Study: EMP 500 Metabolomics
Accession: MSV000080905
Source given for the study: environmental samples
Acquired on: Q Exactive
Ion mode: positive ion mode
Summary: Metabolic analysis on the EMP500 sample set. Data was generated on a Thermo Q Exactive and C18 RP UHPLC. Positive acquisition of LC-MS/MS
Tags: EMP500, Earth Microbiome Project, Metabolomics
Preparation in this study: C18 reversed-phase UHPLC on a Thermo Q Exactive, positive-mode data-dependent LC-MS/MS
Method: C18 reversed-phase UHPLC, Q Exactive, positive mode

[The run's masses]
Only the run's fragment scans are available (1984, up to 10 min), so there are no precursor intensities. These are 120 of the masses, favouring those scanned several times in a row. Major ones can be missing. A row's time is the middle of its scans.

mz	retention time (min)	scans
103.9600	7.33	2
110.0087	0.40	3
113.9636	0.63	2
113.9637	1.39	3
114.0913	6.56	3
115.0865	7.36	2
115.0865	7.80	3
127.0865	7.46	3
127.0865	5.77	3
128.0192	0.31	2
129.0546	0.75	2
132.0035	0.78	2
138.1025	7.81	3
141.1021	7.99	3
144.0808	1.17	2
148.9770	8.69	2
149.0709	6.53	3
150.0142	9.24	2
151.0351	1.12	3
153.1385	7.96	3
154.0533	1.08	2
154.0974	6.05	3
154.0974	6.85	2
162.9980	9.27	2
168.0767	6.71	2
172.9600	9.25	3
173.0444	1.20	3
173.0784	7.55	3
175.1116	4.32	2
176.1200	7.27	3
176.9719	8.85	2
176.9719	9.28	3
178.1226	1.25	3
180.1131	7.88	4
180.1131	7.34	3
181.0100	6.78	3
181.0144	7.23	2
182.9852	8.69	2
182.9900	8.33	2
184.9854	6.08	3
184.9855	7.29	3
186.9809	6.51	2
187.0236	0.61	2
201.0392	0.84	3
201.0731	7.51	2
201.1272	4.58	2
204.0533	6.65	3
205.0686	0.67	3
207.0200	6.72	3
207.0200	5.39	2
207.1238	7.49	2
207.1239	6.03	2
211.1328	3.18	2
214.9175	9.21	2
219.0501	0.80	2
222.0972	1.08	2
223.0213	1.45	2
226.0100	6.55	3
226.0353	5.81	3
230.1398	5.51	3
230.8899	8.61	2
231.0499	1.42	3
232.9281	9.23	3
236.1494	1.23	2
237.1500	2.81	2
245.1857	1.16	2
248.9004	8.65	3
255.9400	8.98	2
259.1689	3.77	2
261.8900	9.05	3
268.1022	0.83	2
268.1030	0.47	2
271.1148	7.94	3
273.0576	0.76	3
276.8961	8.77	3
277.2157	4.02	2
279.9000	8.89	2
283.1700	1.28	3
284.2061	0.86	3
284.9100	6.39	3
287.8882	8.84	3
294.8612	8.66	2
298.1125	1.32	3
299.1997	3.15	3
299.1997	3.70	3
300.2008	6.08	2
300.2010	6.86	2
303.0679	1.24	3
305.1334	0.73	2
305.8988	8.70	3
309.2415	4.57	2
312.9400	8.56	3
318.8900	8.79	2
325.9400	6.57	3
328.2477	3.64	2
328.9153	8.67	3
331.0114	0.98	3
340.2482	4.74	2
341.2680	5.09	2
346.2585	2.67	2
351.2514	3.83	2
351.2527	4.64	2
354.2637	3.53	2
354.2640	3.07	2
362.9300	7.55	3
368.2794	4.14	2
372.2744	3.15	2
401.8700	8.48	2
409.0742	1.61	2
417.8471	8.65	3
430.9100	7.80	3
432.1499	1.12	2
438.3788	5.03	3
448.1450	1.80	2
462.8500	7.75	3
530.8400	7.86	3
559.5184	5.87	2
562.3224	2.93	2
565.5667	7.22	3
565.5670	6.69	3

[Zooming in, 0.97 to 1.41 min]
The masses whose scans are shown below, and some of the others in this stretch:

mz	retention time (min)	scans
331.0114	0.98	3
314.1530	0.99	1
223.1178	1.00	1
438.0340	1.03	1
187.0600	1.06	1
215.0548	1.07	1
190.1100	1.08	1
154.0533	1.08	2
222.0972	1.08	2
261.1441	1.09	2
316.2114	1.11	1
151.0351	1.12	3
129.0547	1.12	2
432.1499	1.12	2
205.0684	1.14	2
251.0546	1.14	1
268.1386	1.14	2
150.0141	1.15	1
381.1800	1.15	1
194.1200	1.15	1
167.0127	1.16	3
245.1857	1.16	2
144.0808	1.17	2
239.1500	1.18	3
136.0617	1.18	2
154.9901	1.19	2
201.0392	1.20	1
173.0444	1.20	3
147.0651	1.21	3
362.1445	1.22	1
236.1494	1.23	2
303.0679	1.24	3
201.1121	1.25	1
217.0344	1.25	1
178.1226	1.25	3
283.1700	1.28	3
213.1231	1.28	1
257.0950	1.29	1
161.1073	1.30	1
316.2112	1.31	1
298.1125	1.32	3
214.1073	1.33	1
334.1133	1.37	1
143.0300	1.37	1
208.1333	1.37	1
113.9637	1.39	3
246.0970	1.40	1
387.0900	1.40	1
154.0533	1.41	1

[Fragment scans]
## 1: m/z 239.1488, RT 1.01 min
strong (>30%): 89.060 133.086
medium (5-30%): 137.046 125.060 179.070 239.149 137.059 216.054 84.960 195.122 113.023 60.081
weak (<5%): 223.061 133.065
Ion formula C10H23O6+; adduct and structure open. Confidence 1.00. Likely class: Organooxygen compounds. May be an in-source fragment.
Peaks:
  m/z 89.060 C4H9O2+
  m/z 113.023 C5H5O3+
  m/z 125.060 C7H9O2+
  m/z 133.086 C6H13O3+
  m/z 137.059 C8H9O2+
  m/z 195.122 C8H19O5+ (loss of C2H4O)
  m/z 239.149 precursor

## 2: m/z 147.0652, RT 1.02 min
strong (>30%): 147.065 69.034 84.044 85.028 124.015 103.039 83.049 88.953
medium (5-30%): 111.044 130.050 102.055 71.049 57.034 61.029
Ion formula C6H11O4+; adduct and structure open. Confidence 1.00.
Peaks:
  m/z 57.034 C3H5O+ (loss of C3H6O3)
  m/z 61.029 C2H5O2+ (loss of C4H6O2)
  m/z 69.034 C4H5O+ (loss of C2H6O3)
  m/z 71.049 C4H7O+ (loss of C2H4O3)
  m/z 83.049 C5H7O+ (loss of CH2O2 + H2O)
  m/z 85.028 C4H5O2+ (loss of C2H6O2)
  m/z 103.039 C4H7O3+ (loss of C2H4O)
  m/z 111.044 C6H7O2+ (loss of 2 H2O)
  m/z 147.065 precursor

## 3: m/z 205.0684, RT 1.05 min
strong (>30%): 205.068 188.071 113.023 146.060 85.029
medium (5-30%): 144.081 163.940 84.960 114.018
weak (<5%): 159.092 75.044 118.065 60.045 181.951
Best ion formula, uncertain: C6H14NaO6+. A better scan would help confirm this.

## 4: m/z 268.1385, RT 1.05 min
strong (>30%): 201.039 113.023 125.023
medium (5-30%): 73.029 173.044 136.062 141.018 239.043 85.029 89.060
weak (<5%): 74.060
Best ion formula, uncertain: C10H22NO7+. The call may need more than this one scan. Confidence 0.72.
Peaks:
  m/z 73.029 C3H5O2+
  m/z 85.029 C4H5O2+
  m/z 89.060 C4H9O2+
  m/z 113.023 C5H5O3+
  m/z 125.023 C6H5O3+
  m/z 141.018 C6H5O4+
  m/z 173.044 C7H9O5+

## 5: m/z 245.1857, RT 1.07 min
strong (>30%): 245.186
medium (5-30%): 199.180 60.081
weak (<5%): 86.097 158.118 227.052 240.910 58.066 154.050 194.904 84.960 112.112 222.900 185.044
Ion formula C12H25N2O3+; adduct and structure open. Confidence 1.00. Likely class: Carboxylic acids and derivatives.
Peaks:
  m/z 58.066 C3H8N+
  m/z 60.081 C3H10N+
  m/z 86.097 C5H12N+
  m/z 112.112 C7H14N+
  m/z 158.118 C8H16NO2+ (loss of C4H9NO)
  m/z 199.180 C11H23N2O+ (loss of CH2O2)
  m/z 245.186 precursor

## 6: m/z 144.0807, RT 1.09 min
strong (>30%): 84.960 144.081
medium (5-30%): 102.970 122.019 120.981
Best ion formula, uncertain: C10H10N+. Much of the strong signal is not assigned to this ion.

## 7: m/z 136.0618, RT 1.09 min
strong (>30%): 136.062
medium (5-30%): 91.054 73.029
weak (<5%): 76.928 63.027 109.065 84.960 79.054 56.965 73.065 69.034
Best ion formula, uncertain: C5H6N5+.

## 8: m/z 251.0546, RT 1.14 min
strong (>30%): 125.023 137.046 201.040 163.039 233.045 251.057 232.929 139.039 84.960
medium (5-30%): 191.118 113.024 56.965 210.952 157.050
Best ion formula, uncertain: C12H11O6+. Confidence 0.81.
Peaks:
  m/z 113.024 C5H5O3+
  m/z 125.023 C6H5O3+
  m/z 139.039 C7H7O3+
  m/z 163.039 C9H7O3+ (loss of C3H4O3)
  m/z 201.040 C8H9O6+ (loss of C4H2)
  m/z 233.045 C12H9O5+ (loss of H2O)
  m/z 251.057 precursor
Candidates for C12H10O6 [M+H]+, with the chance of each:
  Difucol, Oc1cc(O)c(-c2c(O)cc(O)cc2O)c(O)c1 (0.34)
  5-(2,4,5-trihydroxyphenyl)benzene-1,2,4-triol, Oc1cc(O)c(-c2cc(O)c(O)cc2O)cc1O (0.05)
  5-[1-(5-carboxyfuran-2-yl)ethyl]furan-2-carboxylic acid, CC(c1ccc(C(=O)O)o1)c1ccc(C(=O)O)o1 (0.04)
  other (0.57)

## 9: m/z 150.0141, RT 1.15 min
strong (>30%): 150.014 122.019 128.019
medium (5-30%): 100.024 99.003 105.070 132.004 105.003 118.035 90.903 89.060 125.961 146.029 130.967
Losses from the precursor: H2O to 132.004, CO to 122.019.

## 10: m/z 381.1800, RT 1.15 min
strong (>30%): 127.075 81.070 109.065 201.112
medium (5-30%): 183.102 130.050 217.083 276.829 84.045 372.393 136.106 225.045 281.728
Likely formula C22H24N2O4 ([M+H]+, ion C22H25N2O4+). Confidence 0.80.
Peaks:
  m/z 81.070 C6H9+
  m/z 84.045 C4H6NO+
  m/z 109.065 C7H9O+
  m/z 127.075 C7H11O2+
  m/z 130.050 C5H8NO3+
  m/z 183.102 C10H15O3+
  m/z 201.112 C10H17O4+
Candidates for C22H24N2O4 [M+H]+, with the chance of each:
  Cc1cccc(NC(=O)c2ccccc2NC(=O)C2CCCCC2C(=O)O)c1 (0.25)
  Cc1ccc(NC(=O)c2ccc(NC(=O)C3CCCCC3C(=O)O)cc2)cc1 (0.13)
  Cc1ccc(NC(=O)c2ccccc2NC(=O)C2CCCCC2C(=O)O)cc1 (0.09)
  other (0.53)

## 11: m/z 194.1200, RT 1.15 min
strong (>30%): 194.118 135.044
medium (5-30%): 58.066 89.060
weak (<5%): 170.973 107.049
Likely formula C11H15NO2 ([M+H]+, ion C11H16NO2+). Confidence 0.84.
Peaks:
  m/z 58.066 C3H8N+
  m/z 107.049 C7H7O+ (loss of C4H9NO)
  m/z 135.044 C8H7O2+ (loss of C3H9N)
  m/z 194.118 precursor
Candidates for C11H15NO2 [M+H]+, with the chance of each:
  Butyl 4-aminobenzoate, CCCCOC(=O)c1ccc(N)cc1 (0.20)
  pentyl pyridine-4-carboxylate, CCCCCOC(=O)c1ccncc1 (0.04)
  other (0.76)

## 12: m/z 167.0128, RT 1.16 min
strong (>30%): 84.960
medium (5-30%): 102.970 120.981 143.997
Reads as inorganic or metal-containing ion. Confidence 0.80.

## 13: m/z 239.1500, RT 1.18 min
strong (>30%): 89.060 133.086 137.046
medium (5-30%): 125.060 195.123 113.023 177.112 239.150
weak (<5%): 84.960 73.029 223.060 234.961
Likely formula C10H22O6 ([M+H]+, ion C10H23O6+). Confidence 0.96. Likely class: Organooxygen compounds.
Peaks:
  m/z 73.029 C3H5O2+
  m/z 89.060 C4H9O2+
  m/z 113.023 C5H5O3+
  m/z 125.060 C7H9O2+
  m/z 133.086 C6H13O3+
  m/z 177.112 C8H17O4+ (loss of C2H6O2)
  m/z 195.123 C8H19O5+ (loss of C2H4O)
  m/z 239.150 precursor

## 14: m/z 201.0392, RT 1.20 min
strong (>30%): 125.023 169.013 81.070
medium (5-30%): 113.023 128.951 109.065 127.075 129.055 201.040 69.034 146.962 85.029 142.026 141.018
Best ion formula, uncertain: C8H9O6+. Confidence 0.90.
Peaks:
  m/z 69.034 C4H5O+
  m/z 85.029 C4H5O2+
  m/z 113.023 C5H5O3+ (loss of C3H4O3)
  m/z 125.023 C6H5O3+ (loss of C2H4O3)
  m/z 129.055 C6H9O3+ (loss of C2O3)
  m/z 141.018 C6H5O4+ (loss of C2H4O2)
  m/z 169.013 C7H5O5+ (loss of CH4O)
  m/z 201.040 precursor

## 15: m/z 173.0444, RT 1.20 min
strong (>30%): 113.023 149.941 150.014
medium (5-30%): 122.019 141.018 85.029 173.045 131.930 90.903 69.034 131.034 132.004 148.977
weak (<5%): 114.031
Likely formula C7H8O5 ([M+H]+, ion C7H9O5+). Confidence 0.82.
Peaks:
  m/z 69.034 C4H5O+
  m/z 85.029 C4H5O2+ (loss of C3H4O3)
  m/z 113.023 C5H5O3+ (loss of C2H4O2)
  m/z 131.034 C5H7O4+ (loss of C2H2O)
  m/z 141.018 C6H5O4+ (loss of CH4O)
  m/z 173.045 precursor

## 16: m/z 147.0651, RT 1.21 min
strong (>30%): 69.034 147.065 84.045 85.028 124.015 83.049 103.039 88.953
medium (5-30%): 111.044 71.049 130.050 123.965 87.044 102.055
Ion formula C6H11O4+; adduct and structure open. Confidence 1.00.
Peaks:
  m/z 69.034 C4H5O+ (loss of C2H6O3)
  m/z 71.049 C4H7O+ (loss of C2H4O3)
  m/z 83.049 C5H7O+ (loss of CH2O2 + H2O)
  m/z 85.028 C4H5O2+ (loss of C2H6O2)
  m/z 87.044 C4H7O2+ (loss of C2H4O2)
  m/z 103.039 C4H7O3+ (loss of C2H4O)
  m/z 111.044 C6H7O2+ (loss of 2 H2O)
  m/z 147.065 precursor

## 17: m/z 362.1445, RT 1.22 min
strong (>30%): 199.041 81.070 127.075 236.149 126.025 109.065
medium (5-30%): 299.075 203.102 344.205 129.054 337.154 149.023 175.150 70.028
Ranked ion formulas (unconfirmed): C15H24NO9+ 0.82. If C15H24NO9+: fragment formulas: 299.075 C13H15O8+, 149.023 C8H5O3+, 129.054 C6H9O3+, 127.075 C7H11O2+, 109.065 C7H9O+, 81.070 C6H9+.

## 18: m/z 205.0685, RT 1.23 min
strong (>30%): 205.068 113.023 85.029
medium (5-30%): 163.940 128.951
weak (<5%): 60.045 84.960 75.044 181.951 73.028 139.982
[M+Na]+ of C6H14O6; probably Mannitol, OCC(O)C(O)C(O)C(O)CO or a near isomer. A better scan would help confirm this. Confidence 0.75.
Peaks:
  m/z 73.028 C3H5O2+
  m/z 75.044 C3H7O2+
  m/z 85.029 C4H5O2+
  m/z 113.023 C5H5O3+
  m/z 205.068 precursor

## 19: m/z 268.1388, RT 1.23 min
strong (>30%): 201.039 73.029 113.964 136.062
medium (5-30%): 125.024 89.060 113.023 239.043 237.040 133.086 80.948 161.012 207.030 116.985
Low-mass fragments fit 133.086 C6H13O3+, 89.060 C4H9O2+, 73.029 C3H5O2+. Commonly read as 89.060 (polyethylene glycol unit), though other structures fit.

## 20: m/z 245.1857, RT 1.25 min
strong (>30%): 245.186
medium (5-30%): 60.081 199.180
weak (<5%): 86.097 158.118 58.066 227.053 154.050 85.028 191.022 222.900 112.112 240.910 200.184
Ion formula C12H25N2O3+; adduct and structure open. Confidence 1.00. Likely class: Carboxylic acids and derivatives.
Peaks:
  m/z 58.066 C3H8N+
  m/z 60.081 C3H10N+
  m/z 85.028 C4H5O2+
  m/z 86.097 C5H12N+
  m/z 112.112 C7H14N+
  m/z 158.118 C8H16NO2+ (loss of C4H9NO)
  m/z 199.180 C11H23N2O+ (loss of CH2O2)
  m/z 245.186 precursor

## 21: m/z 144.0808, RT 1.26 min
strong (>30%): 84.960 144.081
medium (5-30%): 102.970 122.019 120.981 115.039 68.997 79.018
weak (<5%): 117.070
Best ion formula, uncertain: C10H10N+. Much of the strong signal is not assigned to this ion.

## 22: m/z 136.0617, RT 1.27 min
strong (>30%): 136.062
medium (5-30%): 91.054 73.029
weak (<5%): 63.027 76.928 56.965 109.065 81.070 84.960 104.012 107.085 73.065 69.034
Best ion formula, uncertain: C5H6N5+.

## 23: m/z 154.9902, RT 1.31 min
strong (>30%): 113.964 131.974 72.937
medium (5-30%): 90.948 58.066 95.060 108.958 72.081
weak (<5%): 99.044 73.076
Reads as inorganic or metal-containing ion. Confidence 0.80.

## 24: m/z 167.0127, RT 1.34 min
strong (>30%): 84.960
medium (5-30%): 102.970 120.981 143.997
Reads as inorganic or metal-containing ion. Confidence 0.80.

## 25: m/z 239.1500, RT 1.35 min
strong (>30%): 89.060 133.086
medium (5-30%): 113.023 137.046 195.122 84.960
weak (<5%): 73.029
Likely formula C10H22O6 ([M+H]+, ion C10H23O6+). Confidence 0.98. Likely class: Organooxygen compounds.
Peaks:
  m/z 73.029 C3H5O2+
  m/z 89.060 C4H9O2+
  m/z 113.023 C5H5O3+
  m/z 133.086 C6H13O3+
  m/z 195.122 C8H19O5+ (loss of C2H4O)

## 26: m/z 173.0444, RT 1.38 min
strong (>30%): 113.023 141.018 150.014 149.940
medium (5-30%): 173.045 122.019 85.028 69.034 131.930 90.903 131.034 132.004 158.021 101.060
Likely formula C7H8O5 ([M+H]+, ion C7H9O5+). Confidence 0.82.
Peaks:
  m/z 69.034 C4H5O+
  m/z 85.028 C4H5O2+ (loss of C3H4O3)
  m/z 101.060 C5H9O2+ (loss of C2O3)
  m/z 113.023 C5H5O3+ (loss of C2H4O2)
  m/z 131.034 C5H7O4+ (loss of C2H2O)
  m/z 141.018 C6H5O4+ (loss of CH4O)
  m/z 173.045 precursor

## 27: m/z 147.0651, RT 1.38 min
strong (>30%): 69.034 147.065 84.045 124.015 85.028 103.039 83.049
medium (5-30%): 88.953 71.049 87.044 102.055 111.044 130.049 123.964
Ion formula C6H11O4+; adduct and structure open. Confidence 1.00.
Peaks:
  m/z 69.034 C4H5O+ (loss of C2H6O3)
  m/z 71.049 C4H7O+ (loss of C2H4O3)
  m/z 83.049 C5H7O+ (loss of CH2O2 + H2O)
  m/z 85.028 C4H5O2+ (loss of C2H6O2)
  m/z 87.044 C4H7O2+ (loss of C2H4O2)
  m/z 103.039 C4H7O3+ (loss of C2H4O)
  m/z 111.044 C6H7O2+ (loss of 2 H2O)
  m/z 147.065 precursor

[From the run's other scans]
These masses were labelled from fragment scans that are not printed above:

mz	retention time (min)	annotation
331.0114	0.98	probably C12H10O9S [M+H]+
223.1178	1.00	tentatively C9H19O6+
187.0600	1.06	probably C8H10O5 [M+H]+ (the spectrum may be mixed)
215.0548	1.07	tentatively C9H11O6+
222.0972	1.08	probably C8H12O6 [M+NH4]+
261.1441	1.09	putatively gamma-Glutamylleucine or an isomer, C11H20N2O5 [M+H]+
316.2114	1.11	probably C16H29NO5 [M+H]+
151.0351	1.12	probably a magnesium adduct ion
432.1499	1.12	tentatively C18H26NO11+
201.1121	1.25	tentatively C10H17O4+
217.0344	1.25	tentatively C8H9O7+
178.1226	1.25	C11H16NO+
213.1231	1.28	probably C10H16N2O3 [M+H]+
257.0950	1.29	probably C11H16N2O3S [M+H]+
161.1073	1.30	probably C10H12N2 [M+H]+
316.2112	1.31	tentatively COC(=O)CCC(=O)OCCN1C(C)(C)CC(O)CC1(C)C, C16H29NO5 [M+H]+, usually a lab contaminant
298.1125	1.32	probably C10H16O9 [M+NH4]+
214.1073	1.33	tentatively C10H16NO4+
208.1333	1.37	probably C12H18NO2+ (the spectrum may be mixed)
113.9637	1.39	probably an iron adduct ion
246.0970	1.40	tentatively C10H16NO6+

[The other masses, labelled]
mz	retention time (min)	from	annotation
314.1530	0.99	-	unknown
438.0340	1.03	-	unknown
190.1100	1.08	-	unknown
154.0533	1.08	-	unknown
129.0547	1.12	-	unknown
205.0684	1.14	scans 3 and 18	likely Mannitol or an isomer, C6H14O6 [M+Na]+
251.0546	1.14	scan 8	tentatively C12H11O6+
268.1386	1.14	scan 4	tentatively C10H22NO7+
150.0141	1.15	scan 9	unknown
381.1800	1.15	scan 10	probably C22H24N2O4 [M+H]+
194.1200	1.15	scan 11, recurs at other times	probably C11H15NO2 [M+H]+ (perhaps background, or a peak's tail)
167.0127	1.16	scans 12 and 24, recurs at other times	probably an inorganic or metal-containing ion (perhaps background, or a peak's tail)
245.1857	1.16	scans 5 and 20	C12H25N2O3+
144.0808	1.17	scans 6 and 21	tentatively C10H10N+ (the spectrum may be mixed)
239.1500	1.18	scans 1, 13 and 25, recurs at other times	probably C10H22O6 [M+H]+ (perhaps background, or a peak's tail)
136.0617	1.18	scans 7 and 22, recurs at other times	tentatively C5H6N5+ (perhaps background, or a peak's tail)
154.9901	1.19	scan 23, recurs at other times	probably an inorganic or metal-containing ion (perhaps background, or a peak's tail)
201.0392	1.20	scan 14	tentatively C8H9O6+
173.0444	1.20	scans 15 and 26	probably C7H8O5 [M+H]+
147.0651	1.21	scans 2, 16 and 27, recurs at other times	C6H11O4+ (perhaps background, or a peak's tail)
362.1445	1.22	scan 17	unknown
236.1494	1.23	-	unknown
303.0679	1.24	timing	probably [M+Na]+ of the molecule that gives 298.1125 (C10H16O9)
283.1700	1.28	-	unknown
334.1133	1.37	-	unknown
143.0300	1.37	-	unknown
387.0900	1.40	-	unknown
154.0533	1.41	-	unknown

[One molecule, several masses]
- At 1.32 min, 2 masses probably come from one molecule, C10H16O9: 298.1125 [M+NH4]+ and 303.0679 [M+Na]+.